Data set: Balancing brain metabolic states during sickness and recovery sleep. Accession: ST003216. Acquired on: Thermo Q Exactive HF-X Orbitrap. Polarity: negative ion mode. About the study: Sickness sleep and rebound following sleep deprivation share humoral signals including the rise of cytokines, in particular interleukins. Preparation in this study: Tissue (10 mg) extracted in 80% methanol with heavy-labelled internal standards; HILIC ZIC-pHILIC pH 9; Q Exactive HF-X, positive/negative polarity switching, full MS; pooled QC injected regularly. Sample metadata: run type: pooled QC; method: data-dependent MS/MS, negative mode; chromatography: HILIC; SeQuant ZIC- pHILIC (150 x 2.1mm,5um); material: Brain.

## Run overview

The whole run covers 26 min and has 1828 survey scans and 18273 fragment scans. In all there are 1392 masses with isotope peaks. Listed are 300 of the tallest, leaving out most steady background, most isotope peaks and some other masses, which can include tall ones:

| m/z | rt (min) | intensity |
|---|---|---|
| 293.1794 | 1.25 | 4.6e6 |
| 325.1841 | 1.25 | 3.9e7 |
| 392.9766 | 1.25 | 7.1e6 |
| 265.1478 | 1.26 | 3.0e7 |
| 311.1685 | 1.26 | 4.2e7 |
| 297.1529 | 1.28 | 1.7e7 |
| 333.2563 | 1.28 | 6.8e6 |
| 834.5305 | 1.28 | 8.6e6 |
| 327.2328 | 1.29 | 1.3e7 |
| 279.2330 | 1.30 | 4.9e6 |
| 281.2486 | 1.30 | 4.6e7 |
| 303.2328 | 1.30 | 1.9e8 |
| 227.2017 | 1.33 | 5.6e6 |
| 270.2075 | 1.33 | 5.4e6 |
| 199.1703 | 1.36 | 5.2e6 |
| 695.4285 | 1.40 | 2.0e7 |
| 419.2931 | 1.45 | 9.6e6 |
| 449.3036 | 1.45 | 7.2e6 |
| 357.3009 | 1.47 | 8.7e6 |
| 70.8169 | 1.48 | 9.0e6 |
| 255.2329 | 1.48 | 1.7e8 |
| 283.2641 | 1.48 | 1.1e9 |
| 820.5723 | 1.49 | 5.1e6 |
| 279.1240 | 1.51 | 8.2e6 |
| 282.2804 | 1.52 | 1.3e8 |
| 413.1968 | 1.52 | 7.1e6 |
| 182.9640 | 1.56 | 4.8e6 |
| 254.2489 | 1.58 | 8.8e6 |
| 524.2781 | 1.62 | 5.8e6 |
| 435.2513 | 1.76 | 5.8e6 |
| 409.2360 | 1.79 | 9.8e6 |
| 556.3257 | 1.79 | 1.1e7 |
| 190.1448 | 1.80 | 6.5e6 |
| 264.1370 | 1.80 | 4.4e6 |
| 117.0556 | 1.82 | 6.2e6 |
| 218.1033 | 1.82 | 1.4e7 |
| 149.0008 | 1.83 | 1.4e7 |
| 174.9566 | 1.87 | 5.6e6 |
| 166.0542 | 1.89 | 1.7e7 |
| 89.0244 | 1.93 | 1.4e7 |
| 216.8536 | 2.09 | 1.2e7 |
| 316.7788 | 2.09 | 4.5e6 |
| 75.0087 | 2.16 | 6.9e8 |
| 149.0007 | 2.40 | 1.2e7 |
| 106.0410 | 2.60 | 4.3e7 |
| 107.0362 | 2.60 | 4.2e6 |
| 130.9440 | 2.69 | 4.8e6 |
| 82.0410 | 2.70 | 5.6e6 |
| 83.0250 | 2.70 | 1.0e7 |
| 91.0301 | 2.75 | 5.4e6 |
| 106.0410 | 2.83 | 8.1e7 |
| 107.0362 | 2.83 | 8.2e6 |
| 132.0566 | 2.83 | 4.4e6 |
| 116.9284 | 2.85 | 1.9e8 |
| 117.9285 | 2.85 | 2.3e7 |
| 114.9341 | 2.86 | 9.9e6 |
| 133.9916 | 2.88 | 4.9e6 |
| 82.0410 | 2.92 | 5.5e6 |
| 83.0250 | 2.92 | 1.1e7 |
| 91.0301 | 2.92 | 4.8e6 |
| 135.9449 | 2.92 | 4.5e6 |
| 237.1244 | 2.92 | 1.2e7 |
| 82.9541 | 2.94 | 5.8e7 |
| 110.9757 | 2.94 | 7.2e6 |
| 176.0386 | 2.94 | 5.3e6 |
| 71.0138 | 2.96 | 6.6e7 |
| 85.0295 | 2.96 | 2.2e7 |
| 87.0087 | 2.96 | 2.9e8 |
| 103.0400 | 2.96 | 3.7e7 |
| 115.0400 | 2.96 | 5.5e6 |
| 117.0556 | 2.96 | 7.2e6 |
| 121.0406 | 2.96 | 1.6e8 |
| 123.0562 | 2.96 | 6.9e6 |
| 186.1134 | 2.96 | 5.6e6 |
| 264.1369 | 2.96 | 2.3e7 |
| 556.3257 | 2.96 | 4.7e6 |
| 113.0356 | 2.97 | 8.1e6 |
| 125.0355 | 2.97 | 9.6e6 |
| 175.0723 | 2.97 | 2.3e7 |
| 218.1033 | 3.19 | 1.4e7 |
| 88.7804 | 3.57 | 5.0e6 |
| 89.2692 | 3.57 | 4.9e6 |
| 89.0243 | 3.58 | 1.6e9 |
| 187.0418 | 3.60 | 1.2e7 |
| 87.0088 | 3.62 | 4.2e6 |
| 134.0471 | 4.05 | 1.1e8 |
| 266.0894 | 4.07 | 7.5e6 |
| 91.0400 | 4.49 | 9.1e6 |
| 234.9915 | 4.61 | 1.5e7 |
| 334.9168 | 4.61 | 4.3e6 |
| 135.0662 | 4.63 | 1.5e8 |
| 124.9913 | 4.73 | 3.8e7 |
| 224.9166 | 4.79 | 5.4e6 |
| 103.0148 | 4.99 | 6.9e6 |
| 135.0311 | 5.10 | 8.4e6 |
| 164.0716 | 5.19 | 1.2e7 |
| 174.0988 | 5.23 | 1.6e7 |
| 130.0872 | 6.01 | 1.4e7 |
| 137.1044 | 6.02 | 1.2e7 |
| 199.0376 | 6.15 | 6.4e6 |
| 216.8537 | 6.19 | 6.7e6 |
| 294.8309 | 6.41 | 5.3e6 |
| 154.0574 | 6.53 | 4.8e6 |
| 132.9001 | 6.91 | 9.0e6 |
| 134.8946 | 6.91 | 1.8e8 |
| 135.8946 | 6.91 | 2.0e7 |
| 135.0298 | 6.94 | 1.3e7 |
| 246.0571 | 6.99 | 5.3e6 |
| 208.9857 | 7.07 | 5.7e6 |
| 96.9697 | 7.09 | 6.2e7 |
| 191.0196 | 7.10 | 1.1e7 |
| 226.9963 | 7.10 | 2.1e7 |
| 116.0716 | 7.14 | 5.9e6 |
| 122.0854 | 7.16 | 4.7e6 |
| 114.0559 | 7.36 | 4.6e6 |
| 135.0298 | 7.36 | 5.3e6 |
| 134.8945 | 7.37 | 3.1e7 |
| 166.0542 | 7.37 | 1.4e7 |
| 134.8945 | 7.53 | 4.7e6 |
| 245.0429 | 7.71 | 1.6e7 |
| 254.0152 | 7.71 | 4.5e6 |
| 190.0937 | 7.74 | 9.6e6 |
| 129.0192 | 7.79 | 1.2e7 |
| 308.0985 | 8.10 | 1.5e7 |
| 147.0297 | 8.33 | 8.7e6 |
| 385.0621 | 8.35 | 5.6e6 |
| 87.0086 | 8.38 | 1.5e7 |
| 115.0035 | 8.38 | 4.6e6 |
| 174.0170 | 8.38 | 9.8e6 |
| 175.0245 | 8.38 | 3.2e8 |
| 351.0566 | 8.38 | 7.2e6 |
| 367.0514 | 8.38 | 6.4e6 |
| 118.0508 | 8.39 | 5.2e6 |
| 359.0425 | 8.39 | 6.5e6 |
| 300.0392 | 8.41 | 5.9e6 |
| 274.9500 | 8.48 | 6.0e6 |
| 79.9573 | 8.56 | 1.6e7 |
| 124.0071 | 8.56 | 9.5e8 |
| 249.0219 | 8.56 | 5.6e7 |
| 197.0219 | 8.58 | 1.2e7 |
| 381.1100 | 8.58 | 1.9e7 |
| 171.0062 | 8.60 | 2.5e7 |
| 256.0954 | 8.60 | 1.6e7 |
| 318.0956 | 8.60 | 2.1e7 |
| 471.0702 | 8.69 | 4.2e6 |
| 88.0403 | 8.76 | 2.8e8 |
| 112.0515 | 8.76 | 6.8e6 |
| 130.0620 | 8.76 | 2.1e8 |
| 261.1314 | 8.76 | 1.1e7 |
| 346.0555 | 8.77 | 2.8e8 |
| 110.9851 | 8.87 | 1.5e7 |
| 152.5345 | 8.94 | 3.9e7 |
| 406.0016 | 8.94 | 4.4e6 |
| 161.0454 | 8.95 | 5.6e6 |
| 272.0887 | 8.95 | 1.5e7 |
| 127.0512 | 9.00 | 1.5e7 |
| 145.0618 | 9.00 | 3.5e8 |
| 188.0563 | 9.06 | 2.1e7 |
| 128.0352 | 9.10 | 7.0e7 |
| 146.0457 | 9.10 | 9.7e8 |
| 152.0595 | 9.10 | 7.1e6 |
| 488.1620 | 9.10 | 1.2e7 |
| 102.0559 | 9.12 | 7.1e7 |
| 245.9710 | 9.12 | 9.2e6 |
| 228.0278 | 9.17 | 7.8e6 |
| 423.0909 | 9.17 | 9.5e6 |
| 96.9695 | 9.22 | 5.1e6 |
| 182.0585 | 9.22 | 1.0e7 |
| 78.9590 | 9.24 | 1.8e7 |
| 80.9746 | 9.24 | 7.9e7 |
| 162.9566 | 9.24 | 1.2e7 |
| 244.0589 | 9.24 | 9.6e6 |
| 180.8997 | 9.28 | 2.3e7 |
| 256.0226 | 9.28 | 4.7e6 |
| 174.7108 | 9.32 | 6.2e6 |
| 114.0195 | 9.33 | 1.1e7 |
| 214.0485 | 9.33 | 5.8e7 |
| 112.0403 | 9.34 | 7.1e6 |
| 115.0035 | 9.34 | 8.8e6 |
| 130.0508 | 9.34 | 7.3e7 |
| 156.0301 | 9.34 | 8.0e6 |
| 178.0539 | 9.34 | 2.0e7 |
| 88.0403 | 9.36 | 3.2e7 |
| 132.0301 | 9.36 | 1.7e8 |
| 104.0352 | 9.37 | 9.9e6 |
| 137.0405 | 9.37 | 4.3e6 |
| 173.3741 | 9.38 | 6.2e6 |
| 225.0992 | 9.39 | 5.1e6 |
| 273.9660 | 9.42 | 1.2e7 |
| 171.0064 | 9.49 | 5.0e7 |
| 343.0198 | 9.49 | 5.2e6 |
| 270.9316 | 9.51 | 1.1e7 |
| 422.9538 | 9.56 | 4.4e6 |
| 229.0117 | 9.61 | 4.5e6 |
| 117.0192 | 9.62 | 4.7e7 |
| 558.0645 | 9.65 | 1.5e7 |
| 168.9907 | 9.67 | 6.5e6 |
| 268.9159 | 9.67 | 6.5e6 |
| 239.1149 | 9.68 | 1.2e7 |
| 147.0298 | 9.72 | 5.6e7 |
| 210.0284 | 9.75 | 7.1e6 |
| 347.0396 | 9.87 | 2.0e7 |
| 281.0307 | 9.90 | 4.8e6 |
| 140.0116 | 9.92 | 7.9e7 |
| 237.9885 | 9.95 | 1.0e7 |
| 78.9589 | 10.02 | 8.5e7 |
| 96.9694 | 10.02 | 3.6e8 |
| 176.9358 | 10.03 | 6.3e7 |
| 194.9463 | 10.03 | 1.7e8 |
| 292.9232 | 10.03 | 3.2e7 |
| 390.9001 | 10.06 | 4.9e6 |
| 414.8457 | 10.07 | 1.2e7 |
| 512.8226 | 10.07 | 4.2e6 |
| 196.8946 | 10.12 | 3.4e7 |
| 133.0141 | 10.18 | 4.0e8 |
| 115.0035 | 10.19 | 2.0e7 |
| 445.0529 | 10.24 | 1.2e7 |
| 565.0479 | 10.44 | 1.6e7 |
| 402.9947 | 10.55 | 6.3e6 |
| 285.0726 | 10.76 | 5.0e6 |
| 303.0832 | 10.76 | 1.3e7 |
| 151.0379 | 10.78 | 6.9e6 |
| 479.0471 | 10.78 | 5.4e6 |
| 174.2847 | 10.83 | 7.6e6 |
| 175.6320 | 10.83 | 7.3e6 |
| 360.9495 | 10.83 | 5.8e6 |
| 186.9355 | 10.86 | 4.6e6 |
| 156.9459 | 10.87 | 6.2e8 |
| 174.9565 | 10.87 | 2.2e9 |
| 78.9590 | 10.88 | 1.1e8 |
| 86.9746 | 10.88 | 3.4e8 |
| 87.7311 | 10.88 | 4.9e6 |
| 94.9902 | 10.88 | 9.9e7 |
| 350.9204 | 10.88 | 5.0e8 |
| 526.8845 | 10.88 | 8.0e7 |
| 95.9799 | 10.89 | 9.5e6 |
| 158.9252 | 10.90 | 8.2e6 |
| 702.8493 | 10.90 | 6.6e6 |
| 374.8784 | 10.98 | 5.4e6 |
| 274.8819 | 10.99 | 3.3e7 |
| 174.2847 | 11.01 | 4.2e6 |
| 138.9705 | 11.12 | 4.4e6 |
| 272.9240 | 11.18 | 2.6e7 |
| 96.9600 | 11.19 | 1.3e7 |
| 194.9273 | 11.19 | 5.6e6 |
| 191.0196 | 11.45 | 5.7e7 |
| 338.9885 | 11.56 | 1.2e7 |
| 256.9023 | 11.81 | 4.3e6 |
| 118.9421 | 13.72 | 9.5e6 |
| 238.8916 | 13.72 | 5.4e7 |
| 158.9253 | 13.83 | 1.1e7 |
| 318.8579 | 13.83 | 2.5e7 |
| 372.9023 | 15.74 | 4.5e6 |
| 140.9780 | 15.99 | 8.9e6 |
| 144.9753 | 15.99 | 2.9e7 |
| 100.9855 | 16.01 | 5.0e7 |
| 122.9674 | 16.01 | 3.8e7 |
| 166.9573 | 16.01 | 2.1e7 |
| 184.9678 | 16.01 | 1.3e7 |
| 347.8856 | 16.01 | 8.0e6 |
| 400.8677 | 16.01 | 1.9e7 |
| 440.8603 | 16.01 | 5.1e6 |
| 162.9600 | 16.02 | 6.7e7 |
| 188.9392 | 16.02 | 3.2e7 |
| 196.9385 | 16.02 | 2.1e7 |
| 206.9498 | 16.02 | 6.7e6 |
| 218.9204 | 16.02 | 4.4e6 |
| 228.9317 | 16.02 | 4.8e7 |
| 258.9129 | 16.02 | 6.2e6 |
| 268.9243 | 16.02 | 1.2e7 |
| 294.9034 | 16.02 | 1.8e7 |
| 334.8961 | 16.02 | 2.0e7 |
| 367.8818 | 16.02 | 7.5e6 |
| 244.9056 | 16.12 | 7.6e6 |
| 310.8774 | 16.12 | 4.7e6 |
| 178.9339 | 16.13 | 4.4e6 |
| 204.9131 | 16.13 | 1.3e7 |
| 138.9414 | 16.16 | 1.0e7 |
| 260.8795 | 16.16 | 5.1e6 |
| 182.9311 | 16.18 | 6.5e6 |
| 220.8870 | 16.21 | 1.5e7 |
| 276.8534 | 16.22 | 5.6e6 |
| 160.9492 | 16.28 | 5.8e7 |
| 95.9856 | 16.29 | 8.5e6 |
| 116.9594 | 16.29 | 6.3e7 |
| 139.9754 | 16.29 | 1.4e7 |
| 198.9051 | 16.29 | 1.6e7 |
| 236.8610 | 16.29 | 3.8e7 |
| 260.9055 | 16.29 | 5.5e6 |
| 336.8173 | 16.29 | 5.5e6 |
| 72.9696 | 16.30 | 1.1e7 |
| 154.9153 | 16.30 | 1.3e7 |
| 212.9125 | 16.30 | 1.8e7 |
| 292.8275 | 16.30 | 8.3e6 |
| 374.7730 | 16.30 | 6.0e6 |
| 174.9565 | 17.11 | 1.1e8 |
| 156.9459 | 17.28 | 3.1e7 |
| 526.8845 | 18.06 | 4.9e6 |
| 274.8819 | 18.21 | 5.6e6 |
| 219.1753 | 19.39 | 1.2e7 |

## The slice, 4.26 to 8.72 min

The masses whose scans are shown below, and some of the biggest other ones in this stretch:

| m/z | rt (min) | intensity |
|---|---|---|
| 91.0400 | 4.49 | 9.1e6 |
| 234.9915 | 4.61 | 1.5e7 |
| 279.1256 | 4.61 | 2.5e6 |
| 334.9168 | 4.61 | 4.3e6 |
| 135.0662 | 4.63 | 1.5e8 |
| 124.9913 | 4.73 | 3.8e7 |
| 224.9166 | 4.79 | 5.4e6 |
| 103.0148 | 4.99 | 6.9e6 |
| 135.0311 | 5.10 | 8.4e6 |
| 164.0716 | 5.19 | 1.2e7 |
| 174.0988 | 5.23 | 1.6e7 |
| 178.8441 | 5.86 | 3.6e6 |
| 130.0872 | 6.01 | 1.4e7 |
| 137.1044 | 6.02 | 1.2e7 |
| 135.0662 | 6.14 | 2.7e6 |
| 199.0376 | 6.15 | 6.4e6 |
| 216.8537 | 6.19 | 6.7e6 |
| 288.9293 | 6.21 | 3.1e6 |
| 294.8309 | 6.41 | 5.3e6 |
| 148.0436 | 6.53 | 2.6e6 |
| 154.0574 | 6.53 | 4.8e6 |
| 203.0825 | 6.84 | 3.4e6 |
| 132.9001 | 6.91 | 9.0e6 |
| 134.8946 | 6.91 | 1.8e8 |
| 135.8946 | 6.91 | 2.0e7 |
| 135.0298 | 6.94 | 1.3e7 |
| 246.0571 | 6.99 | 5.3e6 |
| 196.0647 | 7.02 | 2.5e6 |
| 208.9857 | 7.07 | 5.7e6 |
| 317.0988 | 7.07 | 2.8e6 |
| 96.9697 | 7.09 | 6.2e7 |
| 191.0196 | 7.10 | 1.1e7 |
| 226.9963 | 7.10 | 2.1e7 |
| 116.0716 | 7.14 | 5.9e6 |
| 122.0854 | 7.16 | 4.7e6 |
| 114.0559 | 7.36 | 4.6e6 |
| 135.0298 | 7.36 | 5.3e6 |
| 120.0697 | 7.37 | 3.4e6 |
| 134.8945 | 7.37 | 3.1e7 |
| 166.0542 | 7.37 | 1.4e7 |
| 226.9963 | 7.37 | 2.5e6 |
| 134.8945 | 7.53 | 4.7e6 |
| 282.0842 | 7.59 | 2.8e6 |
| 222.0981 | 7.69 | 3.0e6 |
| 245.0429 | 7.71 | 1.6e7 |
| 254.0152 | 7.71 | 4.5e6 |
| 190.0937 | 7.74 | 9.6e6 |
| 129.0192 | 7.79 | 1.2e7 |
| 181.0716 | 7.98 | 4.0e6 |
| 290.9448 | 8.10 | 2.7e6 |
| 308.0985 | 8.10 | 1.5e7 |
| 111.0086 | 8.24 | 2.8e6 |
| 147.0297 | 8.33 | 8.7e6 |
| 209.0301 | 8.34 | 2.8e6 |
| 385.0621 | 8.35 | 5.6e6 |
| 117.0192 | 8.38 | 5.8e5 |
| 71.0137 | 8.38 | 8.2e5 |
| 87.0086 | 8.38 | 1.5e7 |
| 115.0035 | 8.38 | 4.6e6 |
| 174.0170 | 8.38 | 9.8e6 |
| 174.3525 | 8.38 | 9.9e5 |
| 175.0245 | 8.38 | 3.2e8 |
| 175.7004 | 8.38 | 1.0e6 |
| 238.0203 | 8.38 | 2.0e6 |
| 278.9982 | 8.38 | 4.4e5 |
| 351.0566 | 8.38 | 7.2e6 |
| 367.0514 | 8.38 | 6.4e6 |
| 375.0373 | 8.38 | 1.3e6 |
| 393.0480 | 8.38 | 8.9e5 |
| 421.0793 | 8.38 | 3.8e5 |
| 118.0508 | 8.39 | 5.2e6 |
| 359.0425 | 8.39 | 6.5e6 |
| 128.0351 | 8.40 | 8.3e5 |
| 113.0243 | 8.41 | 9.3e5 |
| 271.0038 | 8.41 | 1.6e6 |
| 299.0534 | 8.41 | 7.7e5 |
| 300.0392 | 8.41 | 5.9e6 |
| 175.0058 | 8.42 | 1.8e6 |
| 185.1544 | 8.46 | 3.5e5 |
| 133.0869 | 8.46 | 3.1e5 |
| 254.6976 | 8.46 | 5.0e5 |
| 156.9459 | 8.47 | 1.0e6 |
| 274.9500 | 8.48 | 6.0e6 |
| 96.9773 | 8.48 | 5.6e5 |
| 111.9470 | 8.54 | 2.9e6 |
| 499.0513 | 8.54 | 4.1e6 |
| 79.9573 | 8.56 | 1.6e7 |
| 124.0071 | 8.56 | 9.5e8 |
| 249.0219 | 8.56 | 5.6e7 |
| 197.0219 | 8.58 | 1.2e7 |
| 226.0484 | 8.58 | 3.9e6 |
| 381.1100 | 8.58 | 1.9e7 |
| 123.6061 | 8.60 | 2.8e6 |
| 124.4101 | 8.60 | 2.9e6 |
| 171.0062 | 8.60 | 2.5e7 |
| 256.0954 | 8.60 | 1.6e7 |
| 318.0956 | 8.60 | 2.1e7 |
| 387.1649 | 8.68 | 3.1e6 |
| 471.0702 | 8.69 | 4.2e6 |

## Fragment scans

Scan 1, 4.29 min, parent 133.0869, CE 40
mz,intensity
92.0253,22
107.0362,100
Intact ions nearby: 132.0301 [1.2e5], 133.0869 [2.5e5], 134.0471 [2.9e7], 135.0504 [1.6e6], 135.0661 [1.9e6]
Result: Best ion formula, uncertain: C6H13O3-. Another ion of the same compound would help confirm this. Some main peaks are unassigned, so the spectrum may be mixed.

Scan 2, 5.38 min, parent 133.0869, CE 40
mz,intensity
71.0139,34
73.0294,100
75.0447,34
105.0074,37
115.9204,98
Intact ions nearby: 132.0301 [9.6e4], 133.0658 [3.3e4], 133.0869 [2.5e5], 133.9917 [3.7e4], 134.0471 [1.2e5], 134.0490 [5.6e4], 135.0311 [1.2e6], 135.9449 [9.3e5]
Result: Ion C6H13O3-, likely [M-H]- of C6H14O3; structure open. (p = 0.86).
Structure candidates for C6H14O3 [M-H]-, most likely first:
- 2-(2-Ethoxyethoxy)ethanol, CCOCCOCCO 0.14
- none of these 0.86
Peak assignments:
- 71.0139 C3H3O2-
- 73.0294 C3H5O2-
- 75.0447 C3H7O2-

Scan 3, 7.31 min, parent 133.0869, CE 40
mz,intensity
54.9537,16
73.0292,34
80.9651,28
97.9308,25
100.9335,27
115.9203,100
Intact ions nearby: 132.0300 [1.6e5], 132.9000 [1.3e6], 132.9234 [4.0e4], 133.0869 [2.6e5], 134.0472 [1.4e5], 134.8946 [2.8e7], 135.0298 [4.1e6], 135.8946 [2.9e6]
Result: Best ion formula, uncertain: C6H13O3-. The spectrum may be mixed.

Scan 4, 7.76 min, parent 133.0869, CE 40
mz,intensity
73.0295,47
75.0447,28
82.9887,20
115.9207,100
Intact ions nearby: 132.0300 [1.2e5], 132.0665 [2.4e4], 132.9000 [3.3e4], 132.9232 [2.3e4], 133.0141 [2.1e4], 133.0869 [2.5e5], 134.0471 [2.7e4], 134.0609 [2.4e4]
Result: Ion C6H13O3-, likely [M-H]- of C6H14O3; structure open.

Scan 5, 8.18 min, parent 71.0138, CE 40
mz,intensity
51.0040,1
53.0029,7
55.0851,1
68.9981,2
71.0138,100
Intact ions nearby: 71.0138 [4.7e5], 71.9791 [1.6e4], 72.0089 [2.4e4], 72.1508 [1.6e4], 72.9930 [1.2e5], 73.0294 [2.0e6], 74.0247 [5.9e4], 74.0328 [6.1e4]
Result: Ion C3H3O2-, likely [M-H]- of C3H4O2; structure open. (p = 0.98).
Peak assignments:
- 53.0029 C3HO-
- 71.0138 precursor

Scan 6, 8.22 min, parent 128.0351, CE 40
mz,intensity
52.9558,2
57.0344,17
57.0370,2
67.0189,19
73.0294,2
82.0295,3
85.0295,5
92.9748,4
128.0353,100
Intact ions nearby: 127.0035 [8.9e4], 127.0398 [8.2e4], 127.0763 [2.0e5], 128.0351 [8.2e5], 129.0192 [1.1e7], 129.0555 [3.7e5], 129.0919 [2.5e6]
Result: Composition C5H6NO3-; not identified further. (p = 1.00).
Peak assignments:
- 57.0344 C3H5O-
- 67.0189 C4H3O-
- 73.0294 C3H5O2-
- 82.0295 C4H4NO-
- 85.0295 C4H5O2-
- 128.0353 precursor

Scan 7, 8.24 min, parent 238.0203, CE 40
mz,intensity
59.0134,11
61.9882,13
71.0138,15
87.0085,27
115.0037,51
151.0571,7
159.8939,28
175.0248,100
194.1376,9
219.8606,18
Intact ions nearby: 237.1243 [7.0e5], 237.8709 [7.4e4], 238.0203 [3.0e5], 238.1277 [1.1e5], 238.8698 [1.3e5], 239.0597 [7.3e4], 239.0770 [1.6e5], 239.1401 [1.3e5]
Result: Best ion formula, uncertain: C6H8NO9-.

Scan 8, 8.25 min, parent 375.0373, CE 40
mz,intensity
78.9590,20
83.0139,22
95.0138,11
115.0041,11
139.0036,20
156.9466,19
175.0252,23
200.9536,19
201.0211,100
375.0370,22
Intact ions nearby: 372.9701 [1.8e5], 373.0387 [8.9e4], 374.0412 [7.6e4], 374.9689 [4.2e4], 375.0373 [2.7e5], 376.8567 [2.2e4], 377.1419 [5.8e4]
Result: Unknown.

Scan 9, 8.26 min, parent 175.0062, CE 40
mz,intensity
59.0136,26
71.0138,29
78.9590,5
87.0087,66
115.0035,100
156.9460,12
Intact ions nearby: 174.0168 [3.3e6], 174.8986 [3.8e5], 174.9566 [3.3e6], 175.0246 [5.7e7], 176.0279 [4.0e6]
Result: Unassigned. The spectrum may be mixed.

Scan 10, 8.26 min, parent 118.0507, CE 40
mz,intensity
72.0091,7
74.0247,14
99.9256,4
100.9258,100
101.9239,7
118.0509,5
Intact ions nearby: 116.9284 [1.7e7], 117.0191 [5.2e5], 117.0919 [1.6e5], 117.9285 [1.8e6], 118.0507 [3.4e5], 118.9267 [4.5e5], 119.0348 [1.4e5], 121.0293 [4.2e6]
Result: Composition C4H8NO3-; not identified further. This scan alone may not settle the call. The spectrum may be mixed.

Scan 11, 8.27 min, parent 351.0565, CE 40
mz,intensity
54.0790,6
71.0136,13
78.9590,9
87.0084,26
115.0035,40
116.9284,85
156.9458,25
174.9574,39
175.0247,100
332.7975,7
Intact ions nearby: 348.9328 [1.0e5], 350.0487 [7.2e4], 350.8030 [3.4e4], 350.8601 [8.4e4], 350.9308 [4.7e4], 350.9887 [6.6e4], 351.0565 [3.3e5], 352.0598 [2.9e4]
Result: Composition C12H15O12-; not identified further. (p = 0.99).
Peak assignments:
- 71.0136 C3H3O2-
- 87.0084 C3H3O3-
- 115.0035 C4H3O4-
- 175.0247 C6H7O6-

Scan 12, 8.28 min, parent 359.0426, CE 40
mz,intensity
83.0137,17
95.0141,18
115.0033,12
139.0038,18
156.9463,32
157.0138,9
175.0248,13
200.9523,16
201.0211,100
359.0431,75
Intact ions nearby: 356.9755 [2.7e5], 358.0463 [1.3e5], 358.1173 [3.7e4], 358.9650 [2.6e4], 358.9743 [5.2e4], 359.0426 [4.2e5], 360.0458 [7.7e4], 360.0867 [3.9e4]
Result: Unassigned.

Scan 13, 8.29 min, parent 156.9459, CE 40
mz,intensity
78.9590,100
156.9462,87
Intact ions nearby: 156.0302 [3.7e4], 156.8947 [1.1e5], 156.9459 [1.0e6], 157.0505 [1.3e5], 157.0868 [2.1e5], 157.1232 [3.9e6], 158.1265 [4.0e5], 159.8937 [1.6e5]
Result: Composition CH3O5P2-; not identified further. Another ion of the same compound would help confirm this. The spectrum may be mixed.

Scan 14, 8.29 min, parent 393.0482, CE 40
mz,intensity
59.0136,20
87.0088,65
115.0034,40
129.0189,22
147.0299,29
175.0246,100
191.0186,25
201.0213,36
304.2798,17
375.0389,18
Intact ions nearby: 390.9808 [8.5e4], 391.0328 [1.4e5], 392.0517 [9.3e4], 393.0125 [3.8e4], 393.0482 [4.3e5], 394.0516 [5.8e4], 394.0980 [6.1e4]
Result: No confident match or formula.

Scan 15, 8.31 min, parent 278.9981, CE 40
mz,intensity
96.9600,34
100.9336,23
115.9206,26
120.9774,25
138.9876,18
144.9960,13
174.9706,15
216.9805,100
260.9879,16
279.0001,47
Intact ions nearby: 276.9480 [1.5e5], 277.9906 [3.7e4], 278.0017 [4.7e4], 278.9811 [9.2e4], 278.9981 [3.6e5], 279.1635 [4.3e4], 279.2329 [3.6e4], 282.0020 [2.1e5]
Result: Reads as inorganic or metal-containing ion. (p = 0.80)

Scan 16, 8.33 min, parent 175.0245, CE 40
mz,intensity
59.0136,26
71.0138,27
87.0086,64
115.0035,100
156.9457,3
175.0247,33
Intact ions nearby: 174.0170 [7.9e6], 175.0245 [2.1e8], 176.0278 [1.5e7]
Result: [M-H]-, C6H8O6, C1(C(O)CO)OC(=O)C(O)=C1O, Ascorbic acid [level 2] Could also be OCC(O)c1oc(O)c(O)c1O. Belongs to Organoheterocyclic compounds > Dihydrofurans.
Peak assignments:
- 59.0136 C2H3O2-
- 71.0138 C3H3O2-
- 87.0086 C3H3O3-
- 115.0035 C4H3O4-
- 175.0247 precursor

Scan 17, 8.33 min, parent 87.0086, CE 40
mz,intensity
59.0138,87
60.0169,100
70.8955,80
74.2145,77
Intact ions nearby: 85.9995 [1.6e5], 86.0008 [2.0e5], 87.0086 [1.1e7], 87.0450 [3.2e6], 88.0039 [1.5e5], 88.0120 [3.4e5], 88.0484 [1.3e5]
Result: Appears at about the same time as scan 16, which has this ion among its fragments, so it may be a piece broken off in the ion source. Without that clue: Ion C3H3O3-, likely [M-H]- of C3H4O3; structure open. Some main peaks are unassigned, so the spectrum may be mixed.

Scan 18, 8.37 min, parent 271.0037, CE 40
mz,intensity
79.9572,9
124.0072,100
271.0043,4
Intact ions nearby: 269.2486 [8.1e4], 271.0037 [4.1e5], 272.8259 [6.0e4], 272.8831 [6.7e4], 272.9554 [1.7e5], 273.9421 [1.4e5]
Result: Best ion formula, uncertain: C4H12N2NaO6S2-. Another ion of the same compound would help confirm this. (p = 0.75).
Peak assignments:
- 124.0072 C2H6NO3S-
- 271.0043 precursor

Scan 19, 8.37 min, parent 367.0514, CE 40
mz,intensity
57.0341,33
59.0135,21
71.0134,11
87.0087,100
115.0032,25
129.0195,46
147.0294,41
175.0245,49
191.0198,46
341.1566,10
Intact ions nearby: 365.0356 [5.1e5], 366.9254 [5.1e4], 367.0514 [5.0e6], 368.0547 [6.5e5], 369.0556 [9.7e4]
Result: Composition C12H15O13-; not identified further. (p = 0.98).
Peak assignments:
- 57.0341 C3H5O-
- 59.0135 C2H3O2-
- 71.0134 C3H3O2-
- 87.0087 C3H3O3-
- 115.0032 C4H3O4-
- 129.0195 C5H5O4-
- 147.0294 C5H7O5-
- 175.0245 C6H7O6-
- 191.0198 C6H7O7-

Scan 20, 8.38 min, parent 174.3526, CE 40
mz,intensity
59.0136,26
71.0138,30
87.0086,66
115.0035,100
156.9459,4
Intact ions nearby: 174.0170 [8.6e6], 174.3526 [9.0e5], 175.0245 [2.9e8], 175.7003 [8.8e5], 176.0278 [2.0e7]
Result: Unknown. The spectrum may be mixed.

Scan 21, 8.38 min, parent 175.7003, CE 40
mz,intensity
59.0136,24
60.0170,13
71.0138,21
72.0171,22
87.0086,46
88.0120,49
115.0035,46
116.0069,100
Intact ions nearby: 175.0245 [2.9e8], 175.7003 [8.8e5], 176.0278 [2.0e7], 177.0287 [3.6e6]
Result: No annotation. The spectrum may be mixed.

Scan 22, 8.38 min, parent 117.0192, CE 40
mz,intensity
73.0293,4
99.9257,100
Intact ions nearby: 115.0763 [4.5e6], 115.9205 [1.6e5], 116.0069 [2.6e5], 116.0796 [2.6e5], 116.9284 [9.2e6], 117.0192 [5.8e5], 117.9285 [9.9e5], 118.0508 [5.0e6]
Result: Composition C4H5O4-; not identified further. The spectrum may be mixed.

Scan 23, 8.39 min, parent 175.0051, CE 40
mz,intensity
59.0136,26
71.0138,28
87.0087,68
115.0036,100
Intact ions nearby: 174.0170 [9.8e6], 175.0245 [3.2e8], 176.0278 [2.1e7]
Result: Unknown. The spectrum may be mixed.

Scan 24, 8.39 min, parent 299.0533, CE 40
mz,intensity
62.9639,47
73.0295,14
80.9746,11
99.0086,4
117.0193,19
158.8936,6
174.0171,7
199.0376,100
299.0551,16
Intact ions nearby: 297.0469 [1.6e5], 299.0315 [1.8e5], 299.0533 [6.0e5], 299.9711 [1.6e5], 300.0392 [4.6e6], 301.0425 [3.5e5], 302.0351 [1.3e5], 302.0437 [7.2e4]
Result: Tentative formulas, best first: C9H16O9P-, score 0.87. Assuming C9H16O9P-: assigned product ions: 199.0376 C5H12O6P-, 117.0193 C4H5O4-, 80.9746 H2O3P-, 73.0295 C3H5O2-.

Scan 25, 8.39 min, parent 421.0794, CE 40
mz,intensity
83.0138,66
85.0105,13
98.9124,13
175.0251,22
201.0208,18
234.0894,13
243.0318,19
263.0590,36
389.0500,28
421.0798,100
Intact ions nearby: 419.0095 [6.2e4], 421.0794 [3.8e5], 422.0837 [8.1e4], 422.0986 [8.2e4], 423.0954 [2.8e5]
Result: Reads as metal adduct ion. (p = 0.51)

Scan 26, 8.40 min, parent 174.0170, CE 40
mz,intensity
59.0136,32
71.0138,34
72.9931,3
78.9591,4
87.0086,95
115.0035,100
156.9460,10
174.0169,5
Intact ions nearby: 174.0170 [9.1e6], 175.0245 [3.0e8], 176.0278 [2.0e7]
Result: Ion C7H5NNaO3-, likely [M+Na-2H]- of C7H7NO3; structure open. Another ion of the same compound would help confirm this. (p = 0.84).
Peak assignments:
- 59.0136 C2H3O2-
- 71.0138 C3H3O2-
- 87.0086 C3H3O3-
- 174.0169 precursor

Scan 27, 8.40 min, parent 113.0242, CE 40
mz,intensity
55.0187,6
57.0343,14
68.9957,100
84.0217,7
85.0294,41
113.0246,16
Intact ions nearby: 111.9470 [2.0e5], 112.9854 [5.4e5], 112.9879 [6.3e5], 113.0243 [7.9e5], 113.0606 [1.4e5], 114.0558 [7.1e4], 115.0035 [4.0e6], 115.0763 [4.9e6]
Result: Ion C5H5O3-, likely [M-H]- of C5H6O3; structure open. Some main peaks are unassigned, so the spectrum may be mixed. The spectrum may be mixed.

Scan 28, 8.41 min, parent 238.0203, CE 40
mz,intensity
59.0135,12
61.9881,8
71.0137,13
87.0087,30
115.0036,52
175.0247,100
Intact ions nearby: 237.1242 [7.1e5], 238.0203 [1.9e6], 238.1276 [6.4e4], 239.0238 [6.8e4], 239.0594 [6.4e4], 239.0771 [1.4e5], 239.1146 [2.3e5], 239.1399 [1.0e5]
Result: Comes out with scan 16, and the two masses fit one molecule, C6H8O6, as [M-H]- there and [M+NO3]- here. The ion is then C6H8NO9-.
Peak assignments:
- 59.0135 C2H3O2-
- 71.0137 C3H3O2-
- 87.0087 C3H3O3-
- 115.0036 C4H3O4-

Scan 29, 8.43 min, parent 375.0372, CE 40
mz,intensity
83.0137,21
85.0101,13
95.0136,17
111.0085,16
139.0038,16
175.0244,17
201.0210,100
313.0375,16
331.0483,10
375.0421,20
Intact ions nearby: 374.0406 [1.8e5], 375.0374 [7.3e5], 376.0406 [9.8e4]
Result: Neutral losses: CO2 to 331.0483.

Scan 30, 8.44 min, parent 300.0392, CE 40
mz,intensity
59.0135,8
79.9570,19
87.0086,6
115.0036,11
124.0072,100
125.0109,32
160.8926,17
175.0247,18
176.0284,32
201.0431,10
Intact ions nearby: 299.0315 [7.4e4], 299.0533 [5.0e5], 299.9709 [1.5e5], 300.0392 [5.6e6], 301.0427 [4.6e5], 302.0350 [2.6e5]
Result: Best ion formula, uncertain: C8H14NO9S-. Another ion of the same compound would help confirm this. (p = 0.70).
Peak assignments:
- 59.0135 C2H3O2-
- 87.0086 C3H3O3-
- 115.0036 C4H3O4-
- 124.0072 C2H6NO3S-
- 175.0247 C6H7O6-
- 201.0431 C5H13O6S-

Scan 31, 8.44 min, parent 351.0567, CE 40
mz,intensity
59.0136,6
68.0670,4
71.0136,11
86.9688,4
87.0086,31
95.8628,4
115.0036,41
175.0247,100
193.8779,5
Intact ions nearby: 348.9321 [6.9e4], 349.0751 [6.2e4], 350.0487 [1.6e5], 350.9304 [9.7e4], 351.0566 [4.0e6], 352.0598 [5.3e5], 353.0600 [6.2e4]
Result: Appears at about the same time as scan 16, and together they fit one molecule, C6H8O6, as [M-H]- there and [2M-H]- here. So this ion is probably C12H15O12-.
Peak assignments:
- 59.0136 C2H3O2-
- 71.0136 C3H3O2-
- 87.0086 C3H3O3-
- 115.0036 C4H3O4-
- 175.0247 C6H7O6-

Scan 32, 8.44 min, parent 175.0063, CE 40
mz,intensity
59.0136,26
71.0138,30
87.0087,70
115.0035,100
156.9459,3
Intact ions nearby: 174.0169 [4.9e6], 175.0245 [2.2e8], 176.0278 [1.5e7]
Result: Best ion formula, uncertain: C6H5O6-. The selected precursor is its M+2 isotope peak. (p = 0.73) The spectrum may be mixed.

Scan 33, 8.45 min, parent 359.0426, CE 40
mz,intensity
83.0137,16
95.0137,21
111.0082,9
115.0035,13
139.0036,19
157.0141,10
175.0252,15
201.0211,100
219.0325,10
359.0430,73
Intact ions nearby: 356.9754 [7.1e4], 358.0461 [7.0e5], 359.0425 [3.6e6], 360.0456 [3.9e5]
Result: No confident match or formula.

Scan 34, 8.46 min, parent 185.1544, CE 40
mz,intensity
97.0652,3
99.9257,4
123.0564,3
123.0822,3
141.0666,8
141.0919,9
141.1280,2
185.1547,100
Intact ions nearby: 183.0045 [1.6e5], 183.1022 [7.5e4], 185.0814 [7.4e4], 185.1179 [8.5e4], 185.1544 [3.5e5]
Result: Ion C11H21O2-, likely [M-H]- of C11H22O2; structure open. (p = 0.93).
Peak assignments:
- 97.0652 C6H9O-
- 123.0822 C8H11O-
- 141.0919 C8H13O2-
- 141.1280 C9H17O-
- 185.1547 precursor

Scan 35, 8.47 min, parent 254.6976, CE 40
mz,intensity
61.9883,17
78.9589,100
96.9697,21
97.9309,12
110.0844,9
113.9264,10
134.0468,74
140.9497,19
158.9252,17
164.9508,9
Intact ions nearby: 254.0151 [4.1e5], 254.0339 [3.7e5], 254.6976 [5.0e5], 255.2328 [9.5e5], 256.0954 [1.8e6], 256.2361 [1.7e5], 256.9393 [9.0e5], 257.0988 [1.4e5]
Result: Reads as inorganic or metal-containing ion. (p = 0.80)

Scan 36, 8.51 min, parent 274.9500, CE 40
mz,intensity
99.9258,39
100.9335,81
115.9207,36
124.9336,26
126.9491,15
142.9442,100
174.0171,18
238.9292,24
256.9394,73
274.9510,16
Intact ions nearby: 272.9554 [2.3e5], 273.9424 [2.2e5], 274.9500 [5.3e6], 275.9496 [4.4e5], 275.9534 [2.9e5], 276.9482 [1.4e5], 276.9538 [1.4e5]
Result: Reads as inorganic or metal-containing ion. (p = 0.80)

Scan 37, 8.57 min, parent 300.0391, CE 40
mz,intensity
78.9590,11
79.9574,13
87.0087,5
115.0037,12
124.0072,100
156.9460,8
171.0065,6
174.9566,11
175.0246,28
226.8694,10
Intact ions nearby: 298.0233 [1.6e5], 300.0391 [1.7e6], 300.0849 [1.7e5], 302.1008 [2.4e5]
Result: Best ion formula, uncertain: C8H14NO9S-. Another ion of the same compound would help confirm this. (p = 0.70).
Peak assignments:
- 87.0087 C3H3O3-
- 115.0037 C4H3O4-
- 124.0072 C2H6NO3S-
- 175.0246 C6H7O6-

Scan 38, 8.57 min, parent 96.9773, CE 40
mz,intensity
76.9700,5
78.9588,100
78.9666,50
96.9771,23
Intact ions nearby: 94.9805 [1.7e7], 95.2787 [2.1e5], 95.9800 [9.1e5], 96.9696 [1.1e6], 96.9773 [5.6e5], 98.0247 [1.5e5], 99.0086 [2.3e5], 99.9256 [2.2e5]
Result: Reads as inorganic or metal-containing ion. This scan alone may not settle the call. (p = 0.78) The spectrum may be mixed.

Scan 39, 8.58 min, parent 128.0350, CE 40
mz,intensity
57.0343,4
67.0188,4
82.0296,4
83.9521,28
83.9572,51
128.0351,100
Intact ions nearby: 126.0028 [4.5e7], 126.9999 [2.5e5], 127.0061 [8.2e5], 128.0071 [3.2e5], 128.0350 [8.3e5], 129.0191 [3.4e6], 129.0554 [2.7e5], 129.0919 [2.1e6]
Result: Composition C5H6NO3-; not identified further. This scan alone may not settle the call.

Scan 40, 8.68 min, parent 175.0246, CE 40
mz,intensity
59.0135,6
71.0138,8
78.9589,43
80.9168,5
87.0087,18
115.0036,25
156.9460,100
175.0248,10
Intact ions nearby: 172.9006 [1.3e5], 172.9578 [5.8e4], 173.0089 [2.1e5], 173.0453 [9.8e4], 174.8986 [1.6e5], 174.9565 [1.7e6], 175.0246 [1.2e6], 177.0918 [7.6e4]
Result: Composition C6H7O6-; not identified further. Some main peaks are unassigned, so the spectrum may be mixed. The spectrum may be mixed.

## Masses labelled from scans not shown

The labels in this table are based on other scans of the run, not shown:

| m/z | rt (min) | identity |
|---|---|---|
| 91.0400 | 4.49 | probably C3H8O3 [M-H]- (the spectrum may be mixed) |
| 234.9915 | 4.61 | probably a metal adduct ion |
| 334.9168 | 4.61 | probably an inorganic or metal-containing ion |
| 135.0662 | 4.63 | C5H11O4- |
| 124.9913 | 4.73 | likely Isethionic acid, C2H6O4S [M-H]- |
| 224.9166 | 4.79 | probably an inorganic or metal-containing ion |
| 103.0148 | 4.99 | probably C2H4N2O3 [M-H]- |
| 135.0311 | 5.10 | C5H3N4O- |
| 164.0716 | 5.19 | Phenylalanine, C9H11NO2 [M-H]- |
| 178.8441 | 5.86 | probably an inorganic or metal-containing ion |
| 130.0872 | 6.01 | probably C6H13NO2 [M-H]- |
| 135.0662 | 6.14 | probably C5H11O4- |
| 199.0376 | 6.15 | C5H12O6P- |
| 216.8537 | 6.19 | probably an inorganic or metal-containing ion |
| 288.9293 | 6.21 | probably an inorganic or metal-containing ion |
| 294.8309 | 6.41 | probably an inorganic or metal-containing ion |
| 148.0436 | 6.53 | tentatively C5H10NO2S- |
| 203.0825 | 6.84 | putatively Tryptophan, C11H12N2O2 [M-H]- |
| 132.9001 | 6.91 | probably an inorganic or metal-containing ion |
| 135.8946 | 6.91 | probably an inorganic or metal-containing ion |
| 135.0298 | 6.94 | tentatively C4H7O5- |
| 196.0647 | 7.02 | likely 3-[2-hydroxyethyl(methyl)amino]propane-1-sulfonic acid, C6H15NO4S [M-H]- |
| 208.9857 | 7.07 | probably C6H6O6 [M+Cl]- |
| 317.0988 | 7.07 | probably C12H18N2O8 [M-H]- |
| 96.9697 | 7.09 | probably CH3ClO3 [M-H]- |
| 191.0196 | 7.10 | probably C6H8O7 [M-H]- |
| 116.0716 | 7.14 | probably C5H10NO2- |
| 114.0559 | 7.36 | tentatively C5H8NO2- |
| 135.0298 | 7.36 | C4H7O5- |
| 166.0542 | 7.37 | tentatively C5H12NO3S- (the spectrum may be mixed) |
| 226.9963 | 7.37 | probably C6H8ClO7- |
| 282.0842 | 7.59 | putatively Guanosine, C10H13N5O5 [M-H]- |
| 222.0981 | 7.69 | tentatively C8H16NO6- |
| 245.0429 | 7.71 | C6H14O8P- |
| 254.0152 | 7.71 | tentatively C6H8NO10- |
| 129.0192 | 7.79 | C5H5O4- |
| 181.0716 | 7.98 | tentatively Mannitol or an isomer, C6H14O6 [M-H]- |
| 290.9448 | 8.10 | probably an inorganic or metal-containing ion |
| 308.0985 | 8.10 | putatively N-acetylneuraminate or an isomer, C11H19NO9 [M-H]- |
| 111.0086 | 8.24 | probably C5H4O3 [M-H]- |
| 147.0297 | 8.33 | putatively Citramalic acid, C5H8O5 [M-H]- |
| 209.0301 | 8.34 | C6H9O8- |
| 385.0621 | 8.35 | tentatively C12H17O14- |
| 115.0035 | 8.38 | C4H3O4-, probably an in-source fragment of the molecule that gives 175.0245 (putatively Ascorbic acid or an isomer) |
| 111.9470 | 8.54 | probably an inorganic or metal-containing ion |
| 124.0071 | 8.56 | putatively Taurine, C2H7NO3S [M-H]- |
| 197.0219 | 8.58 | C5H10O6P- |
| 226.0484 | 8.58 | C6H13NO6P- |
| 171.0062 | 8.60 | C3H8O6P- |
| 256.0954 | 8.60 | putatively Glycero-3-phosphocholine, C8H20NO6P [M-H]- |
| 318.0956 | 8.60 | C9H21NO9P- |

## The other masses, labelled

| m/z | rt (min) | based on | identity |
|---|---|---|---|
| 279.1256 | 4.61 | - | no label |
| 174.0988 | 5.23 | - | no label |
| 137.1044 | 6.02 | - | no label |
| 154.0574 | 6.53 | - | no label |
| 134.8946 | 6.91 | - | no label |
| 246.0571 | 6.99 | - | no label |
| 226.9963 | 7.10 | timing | probably [M+Cl]- of the molecule that gives 191.0196 (C6H8O7) |
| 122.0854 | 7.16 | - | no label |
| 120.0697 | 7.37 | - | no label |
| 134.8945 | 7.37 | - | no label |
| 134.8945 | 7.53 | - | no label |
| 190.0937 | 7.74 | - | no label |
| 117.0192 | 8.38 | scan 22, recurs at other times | probably C4H5O4- (the spectrum may be mixed) (perhaps background, or a peak's tail) |
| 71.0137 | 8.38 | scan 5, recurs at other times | probably C3H4O2 [M-H]- (perhaps background, or a peak's tail) |
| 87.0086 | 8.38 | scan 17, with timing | C3H3O3-, probably an in-source fragment of the molecule that gives 175.0245 (putatively Ascorbic acid or an isomer) |
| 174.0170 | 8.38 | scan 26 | probably C7H7NO3 [M+Na-2H]- |
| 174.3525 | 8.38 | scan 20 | no label |
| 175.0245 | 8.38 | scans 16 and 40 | putatively Ascorbic acid or an isomer, C6H8O6 [M-H]- |
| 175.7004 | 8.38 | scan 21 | no label |
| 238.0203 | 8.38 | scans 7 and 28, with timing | probably [M+NO3]- of the molecule that gives 175.0245 (putatively Ascorbic acid or an isomer) |
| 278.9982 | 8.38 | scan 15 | probably an inorganic or metal-containing ion |
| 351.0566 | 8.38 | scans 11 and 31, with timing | probably [2M-H]- of the molecule that gives 175.0245 (putatively Ascorbic acid or an isomer) |
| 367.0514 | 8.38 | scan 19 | C12H15O13- |
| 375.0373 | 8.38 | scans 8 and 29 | no label |
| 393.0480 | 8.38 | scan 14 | no label |
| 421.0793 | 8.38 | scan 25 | probably a metal adduct ion |
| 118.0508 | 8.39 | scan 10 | probably C4H8NO3- (the spectrum may be mixed) |
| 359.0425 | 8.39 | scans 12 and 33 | no label |
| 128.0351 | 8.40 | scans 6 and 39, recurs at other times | C5H6NO3- (perhaps background, or a peak's tail) |
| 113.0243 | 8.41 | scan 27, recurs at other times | probably C5H6O3 [M-H]- (the spectrum may be mixed) (perhaps background, or a peak's tail) |
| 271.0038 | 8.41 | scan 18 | tentatively C4H12N2NaO6S2- |
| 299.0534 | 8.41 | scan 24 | no label |
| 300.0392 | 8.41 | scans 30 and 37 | tentatively C8H14NO9S- |
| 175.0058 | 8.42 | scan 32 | perhaps an isotope peak of C6H5O6- |
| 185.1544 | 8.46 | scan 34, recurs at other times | probably C11H22O2 [M-H]- (perhaps background, or a peak's tail) |
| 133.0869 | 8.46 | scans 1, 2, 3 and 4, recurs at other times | probably C6H14O3 [M-H]- (perhaps background, or a peak's tail) |
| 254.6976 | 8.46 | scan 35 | probably an inorganic or metal-containing ion |
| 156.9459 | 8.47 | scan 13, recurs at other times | probably CH3O5P2- (the spectrum may be mixed) (perhaps background, or a peak's tail) |
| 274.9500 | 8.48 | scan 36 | probably an inorganic or metal-containing ion |
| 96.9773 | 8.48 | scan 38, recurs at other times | probably an inorganic or metal-containing ion (perhaps background, or a peak's tail) |
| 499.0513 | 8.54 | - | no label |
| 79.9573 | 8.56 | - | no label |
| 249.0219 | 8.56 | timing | probably [2M-H]- of the molecule that gives 124.0071 (putatively Taurine) |
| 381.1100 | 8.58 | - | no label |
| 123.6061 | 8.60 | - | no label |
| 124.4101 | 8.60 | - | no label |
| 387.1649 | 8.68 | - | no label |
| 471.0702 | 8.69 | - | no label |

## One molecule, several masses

- At 7.10 min, 2 masses probably come from one molecule, C6H8O7: 191.0196 [M-H]- and 226.9963 [M+Cl]-.
- At 8.38 min, 5 masses probably come from one molecule, putatively Ascorbic acid or an isomer (C6H8O6): 175.0245 [M-H]-, 238.0203 [M+NO3]-, 351.0566 [2M-H]-, 87.0086 fragment and 115.0035 fragment.
- At 8.56 min, 2 masses probably come from one molecule, putatively Taurine (C2H7NO3S): 124.0071 [M-H]- and 249.0219 [2M-H]-.